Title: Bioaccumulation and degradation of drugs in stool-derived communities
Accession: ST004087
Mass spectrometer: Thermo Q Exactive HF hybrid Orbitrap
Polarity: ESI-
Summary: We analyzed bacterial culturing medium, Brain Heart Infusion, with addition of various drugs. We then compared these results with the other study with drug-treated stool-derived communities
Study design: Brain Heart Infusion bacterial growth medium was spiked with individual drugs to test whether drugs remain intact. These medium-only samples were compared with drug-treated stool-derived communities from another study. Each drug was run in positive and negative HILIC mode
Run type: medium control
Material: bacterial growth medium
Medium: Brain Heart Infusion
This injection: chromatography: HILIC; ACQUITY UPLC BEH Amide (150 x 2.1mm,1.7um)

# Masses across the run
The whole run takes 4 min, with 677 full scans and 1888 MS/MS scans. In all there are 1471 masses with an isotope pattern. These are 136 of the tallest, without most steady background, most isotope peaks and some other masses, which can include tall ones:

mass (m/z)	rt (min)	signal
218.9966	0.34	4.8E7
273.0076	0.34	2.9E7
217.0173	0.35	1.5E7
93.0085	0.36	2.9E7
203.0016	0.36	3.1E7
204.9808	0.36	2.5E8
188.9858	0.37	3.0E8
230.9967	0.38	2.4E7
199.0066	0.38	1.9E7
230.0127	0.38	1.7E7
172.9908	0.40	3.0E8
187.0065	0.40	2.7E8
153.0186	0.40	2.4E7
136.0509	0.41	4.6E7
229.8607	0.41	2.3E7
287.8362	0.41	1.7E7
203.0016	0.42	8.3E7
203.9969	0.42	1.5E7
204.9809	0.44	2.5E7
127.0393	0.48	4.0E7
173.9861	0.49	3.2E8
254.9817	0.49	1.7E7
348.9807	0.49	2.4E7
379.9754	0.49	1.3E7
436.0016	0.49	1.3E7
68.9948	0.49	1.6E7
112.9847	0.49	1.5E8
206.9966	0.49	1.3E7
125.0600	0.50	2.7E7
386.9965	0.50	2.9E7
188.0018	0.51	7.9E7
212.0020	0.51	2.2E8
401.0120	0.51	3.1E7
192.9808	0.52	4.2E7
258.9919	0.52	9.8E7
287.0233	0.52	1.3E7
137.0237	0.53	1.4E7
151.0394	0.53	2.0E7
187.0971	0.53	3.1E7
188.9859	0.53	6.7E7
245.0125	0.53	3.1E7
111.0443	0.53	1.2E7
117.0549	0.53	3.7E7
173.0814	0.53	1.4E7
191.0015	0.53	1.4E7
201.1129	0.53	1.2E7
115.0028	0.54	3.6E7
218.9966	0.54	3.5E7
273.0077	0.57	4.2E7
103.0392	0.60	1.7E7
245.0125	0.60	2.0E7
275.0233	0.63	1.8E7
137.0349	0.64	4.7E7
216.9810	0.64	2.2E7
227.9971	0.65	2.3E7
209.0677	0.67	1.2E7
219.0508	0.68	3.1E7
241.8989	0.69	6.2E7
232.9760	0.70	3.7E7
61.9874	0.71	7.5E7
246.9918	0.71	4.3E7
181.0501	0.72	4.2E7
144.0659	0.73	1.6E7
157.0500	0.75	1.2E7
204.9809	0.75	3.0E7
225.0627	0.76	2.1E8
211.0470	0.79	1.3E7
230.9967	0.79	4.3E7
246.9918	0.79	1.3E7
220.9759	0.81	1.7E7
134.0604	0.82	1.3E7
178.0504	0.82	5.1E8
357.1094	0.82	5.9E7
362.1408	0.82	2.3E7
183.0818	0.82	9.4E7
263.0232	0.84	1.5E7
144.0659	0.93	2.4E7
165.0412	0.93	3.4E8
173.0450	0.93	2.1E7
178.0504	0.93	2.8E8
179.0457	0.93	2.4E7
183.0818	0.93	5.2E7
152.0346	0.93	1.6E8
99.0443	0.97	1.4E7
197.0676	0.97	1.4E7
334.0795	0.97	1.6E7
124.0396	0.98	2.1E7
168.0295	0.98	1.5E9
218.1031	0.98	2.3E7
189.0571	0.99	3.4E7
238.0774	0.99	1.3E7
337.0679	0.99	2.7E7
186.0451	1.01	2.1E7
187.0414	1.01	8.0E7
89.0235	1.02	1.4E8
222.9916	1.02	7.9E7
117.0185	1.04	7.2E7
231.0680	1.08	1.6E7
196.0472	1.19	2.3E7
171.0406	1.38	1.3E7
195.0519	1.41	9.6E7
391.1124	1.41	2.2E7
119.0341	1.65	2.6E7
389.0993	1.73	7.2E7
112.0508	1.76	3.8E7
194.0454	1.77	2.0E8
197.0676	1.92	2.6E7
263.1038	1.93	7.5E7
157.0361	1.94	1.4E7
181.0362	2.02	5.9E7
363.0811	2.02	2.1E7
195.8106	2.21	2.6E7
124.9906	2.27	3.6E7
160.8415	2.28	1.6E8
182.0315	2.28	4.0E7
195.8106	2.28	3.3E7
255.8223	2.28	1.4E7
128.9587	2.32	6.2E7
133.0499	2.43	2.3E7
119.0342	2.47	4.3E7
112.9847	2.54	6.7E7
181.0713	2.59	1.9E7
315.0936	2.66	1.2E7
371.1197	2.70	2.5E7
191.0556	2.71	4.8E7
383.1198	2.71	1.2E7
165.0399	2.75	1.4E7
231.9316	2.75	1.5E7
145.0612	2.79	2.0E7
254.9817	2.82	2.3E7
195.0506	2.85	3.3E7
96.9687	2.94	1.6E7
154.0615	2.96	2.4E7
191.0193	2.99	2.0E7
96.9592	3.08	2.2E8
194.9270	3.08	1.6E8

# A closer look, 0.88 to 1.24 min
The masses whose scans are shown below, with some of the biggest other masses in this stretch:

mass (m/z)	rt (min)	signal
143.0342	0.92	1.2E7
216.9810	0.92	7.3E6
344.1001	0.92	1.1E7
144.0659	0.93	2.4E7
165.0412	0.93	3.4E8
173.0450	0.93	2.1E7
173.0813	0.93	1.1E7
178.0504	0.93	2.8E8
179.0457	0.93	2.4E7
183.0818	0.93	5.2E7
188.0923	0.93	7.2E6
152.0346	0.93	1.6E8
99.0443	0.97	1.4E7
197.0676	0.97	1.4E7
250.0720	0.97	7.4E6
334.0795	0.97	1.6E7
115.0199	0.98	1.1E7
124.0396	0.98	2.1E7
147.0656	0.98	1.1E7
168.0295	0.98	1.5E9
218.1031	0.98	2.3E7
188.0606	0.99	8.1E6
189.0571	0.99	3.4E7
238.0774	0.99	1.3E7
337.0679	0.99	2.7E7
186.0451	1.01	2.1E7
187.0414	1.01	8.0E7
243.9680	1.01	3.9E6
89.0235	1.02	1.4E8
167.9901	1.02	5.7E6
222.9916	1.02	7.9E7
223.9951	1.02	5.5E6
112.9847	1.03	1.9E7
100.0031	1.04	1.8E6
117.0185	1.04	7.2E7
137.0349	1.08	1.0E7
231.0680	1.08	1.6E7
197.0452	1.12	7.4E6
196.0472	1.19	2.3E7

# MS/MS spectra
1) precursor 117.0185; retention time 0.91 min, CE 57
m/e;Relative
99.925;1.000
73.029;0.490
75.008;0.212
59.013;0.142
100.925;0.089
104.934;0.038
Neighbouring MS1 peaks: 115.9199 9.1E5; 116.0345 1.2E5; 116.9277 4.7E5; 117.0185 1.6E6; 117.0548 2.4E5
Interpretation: The ion is C4H5O4-.

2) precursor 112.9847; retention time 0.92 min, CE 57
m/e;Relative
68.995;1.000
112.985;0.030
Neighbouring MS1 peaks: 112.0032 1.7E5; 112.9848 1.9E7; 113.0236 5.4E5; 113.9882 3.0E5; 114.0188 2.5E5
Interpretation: [M-H]- of C2HF3O2, probably Trifluoroacetic acid, O=C(O)C(F)(F)F. This scan alone may not settle the call. Confidence 0.77.
Candidates for C2HF3O2 [M-H]-, with the chance of each:
  Trifluoroacetic acid, O=C(O)C(F)(F)F, p=0.77
  not listed, p=0.23
Peaks:
  112.985 C2F3O2- (precursor)
  68.995 CF3-

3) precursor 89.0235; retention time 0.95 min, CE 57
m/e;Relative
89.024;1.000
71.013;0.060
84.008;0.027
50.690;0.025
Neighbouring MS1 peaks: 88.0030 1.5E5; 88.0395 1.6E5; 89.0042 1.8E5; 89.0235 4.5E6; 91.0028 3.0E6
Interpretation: Ion C3H5O3-, likely [M-H]- of C3H6O3; structure open. This scan alone may not settle the call. Confidence 0.86.
Candidates for C3H6O3 [M-H]-, with the chance of each:
  Dihydroxyacetone, O=C(CO)CO, p=0.34
  Lactic acid, CC(O)C(=O)O, p=0.14
  1,1-dihydroxypropan-2-one, CC(=O)C(O)O, p=0.05
  not listed, p=0.47
Peaks:
  89.024 C3H5O3- (precursor)
  71.013 C3H3O2-

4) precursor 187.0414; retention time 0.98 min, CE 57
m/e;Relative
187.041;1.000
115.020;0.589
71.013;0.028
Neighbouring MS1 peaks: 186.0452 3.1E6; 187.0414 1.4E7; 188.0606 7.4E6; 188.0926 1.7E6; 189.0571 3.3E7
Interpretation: Tentative formulas, best first: C8H11O3S- 0.24.

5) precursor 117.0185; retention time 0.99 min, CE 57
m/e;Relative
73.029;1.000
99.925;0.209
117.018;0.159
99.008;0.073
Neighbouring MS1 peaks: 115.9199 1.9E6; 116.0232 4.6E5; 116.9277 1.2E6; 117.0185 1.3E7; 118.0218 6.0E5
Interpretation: [M-H]- of C4H6O4, probably Succinic acid, O=C(O)CCC(=O)O. Confidence 0.75.
Candidates for C4H6O4 [M-H]-, with the chance of each:
  Succinic acid, O=C(O)CCC(=O)O, p=0.75
  not listed, p=0.25
Peaks:
  117.018 C4H5O4- (precursor)
  99.008 C4H3O3-
  73.029 C3H5O2-

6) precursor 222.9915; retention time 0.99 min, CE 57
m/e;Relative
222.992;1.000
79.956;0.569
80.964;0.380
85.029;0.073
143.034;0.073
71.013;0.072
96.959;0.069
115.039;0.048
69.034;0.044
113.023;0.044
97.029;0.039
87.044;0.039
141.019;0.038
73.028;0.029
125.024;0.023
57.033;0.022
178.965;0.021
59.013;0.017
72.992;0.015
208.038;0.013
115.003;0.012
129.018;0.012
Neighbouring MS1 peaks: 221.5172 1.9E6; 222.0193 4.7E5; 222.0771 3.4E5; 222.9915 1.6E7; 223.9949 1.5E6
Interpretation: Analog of Dobesilic acid (O=S(=O)(O)c1cc(O)ccc1O); mass difference +34.0055, +H2O2. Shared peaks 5, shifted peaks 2. Ion C6H7O7S-, neutral C6H8O7S. The formula is firmer than the structure.
Peaks:
  222.992 C6H7O7S- (precursor)
  143.034 C6H7O4-
  129.018 C5H5O4-
  125.024 C6H5O3-
  97.029 C5H5O2-
  85.029 C4H5O2-
  80.964 HO3S-
  69.034 C4H5O-

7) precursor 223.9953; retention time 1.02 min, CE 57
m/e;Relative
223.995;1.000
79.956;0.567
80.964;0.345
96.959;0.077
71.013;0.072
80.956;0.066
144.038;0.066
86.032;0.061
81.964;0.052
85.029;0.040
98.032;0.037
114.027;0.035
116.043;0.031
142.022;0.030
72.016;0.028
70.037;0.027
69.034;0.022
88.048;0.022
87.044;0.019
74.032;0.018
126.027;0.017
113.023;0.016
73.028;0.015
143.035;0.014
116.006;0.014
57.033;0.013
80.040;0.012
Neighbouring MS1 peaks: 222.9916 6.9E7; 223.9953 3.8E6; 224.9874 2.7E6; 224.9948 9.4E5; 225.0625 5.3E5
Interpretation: Ion C6H7O7S-, likely [M-H]- of C6H8O7S; structure open. The selected precursor is its M+1 isotope peak. Confidence 0.87.

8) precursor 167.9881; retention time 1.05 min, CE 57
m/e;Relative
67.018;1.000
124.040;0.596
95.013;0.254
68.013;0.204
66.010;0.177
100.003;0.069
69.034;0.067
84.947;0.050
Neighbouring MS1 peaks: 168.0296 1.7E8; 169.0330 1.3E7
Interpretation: No annotation. The spectrum may be mixed.

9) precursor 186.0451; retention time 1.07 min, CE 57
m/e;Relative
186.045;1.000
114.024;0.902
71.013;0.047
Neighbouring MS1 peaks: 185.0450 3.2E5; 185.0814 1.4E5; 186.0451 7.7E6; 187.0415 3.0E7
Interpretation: Not annotated.

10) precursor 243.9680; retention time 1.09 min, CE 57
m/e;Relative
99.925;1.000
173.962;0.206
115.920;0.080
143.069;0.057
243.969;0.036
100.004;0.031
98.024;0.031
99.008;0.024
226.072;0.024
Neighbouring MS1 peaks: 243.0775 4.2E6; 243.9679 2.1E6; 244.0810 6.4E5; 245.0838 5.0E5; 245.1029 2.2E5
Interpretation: Reads as inorganic or metal-containing ion. Confidence 0.80.

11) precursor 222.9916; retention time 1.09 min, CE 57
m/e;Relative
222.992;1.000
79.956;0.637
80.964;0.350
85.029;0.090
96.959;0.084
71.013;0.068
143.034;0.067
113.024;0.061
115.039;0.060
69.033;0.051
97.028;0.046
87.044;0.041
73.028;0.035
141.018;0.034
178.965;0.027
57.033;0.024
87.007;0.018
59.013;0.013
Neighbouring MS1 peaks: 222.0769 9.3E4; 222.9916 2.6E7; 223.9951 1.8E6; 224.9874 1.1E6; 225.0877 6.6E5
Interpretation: The ion is C6H7O7S-. Confidence 1.00.
Peaks:
  222.992 C6H7O7S- (precursor)
  178.965 C4H3O6S-
  143.034 C6H7O4-
  141.018 C6H5O4-
  115.039 C5H7O3-
  113.024 C5H5O3-
  97.028 C5H5O2-
  96.959 HO4S-
  87.044 C4H7O2-
  85.029 C4H5O2-
  80.964 HO3S-
  73.028 C3H5O2-
  71.013 C3H3O2-
  69.033 C4H5O-

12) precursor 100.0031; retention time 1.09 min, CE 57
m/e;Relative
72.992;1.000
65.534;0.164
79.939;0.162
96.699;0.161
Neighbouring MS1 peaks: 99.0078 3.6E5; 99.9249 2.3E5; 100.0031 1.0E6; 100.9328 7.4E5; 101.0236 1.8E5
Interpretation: Best ion formula, uncertain: C3H2NO3-. May be an in-source fragment. Confidence 0.80.
Peaks:
  72.992 C2HO3-

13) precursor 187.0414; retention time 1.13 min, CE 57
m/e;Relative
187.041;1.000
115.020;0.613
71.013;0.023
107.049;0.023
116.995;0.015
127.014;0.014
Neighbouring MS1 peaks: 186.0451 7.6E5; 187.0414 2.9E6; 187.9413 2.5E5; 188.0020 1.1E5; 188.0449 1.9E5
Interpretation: Tentative formulas, best first: C8H11O3S- 0.45.

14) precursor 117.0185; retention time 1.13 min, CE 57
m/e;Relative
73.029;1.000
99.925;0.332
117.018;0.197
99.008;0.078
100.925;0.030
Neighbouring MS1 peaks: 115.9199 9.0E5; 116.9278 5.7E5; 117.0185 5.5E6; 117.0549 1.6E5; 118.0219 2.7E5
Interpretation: [M-H]- of C4H6O4, probably Succinic acid, O=C(O)CCC(=O)O. Confidence 0.75.
Candidates for C4H6O4 [M-H]-, with the chance of each:
  Succinic acid, O=C(O)CCC(=O)O, p=0.75
  not listed, p=0.25
Peaks:
  117.018 C4H5O4- (precursor)
  99.008 C4H3O3-
  73.029 C3H5O2-

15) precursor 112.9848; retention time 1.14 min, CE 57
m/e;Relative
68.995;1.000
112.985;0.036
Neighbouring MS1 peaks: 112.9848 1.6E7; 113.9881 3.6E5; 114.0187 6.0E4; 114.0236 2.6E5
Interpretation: [M-H]- of C2HF3O2, probably Trifluoroacetic acid, O=C(O)C(F)(F)F. Confidence 0.76. Class: Carboxylic acids and derivatives. This scan alone may not settle the call.
Candidates for C2HF3O2 [M-H]-, with the chance of each:
  Trifluoroacetic acid, O=C(O)C(F)(F)F, p=0.76
  not listed, p=0.24
Peaks:
  112.985 C2F3O2- (precursor)
  68.995 CF3-

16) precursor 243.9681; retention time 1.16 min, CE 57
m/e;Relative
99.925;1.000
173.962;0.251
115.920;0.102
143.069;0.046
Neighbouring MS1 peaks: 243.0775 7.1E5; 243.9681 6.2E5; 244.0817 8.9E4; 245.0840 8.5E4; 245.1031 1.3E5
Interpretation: Reads as inorganic or metal-containing ion. Confidence 0.80.

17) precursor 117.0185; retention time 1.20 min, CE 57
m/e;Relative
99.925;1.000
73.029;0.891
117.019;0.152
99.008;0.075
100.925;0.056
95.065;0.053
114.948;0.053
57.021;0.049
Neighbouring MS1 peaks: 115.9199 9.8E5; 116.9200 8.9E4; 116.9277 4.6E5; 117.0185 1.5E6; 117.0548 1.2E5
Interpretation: The ion is C4H5O4-. May be an in-source fragment.

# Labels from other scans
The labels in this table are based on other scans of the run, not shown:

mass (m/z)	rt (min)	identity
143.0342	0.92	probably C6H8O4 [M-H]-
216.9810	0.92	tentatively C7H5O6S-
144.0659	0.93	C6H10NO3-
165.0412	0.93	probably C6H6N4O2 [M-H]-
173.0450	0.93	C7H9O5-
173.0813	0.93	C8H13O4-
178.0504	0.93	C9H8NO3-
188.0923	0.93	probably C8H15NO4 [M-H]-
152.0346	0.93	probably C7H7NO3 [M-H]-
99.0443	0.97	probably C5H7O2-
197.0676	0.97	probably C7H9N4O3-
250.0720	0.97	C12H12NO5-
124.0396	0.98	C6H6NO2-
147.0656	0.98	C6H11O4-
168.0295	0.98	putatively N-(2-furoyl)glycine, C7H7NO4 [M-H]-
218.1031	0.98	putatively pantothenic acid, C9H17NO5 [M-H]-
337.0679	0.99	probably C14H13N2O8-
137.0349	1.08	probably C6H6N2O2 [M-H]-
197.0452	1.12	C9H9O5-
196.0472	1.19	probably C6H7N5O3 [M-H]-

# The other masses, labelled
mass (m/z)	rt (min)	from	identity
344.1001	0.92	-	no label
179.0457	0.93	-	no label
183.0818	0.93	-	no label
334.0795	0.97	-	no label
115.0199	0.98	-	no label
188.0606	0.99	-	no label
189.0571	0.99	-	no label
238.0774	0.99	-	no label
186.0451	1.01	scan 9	no label
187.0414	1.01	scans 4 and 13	no label
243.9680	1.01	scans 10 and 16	probably an inorganic or metal-containing ion
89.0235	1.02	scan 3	probably C3H6O3 [M-H]-
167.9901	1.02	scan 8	no label
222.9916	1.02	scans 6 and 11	C6H7O7S-
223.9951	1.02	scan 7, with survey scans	probably an isotope peak of 222.9916
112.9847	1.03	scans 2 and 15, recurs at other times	likely Trifluoroacetic acid, C2HF3O2 [M-H]-, usually a lab contaminant (perhaps background, or a peak's tail)
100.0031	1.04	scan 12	tentatively C3H2NO3-
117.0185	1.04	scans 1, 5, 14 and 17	likely Succinic acid, C4H6O4 [M-H]-
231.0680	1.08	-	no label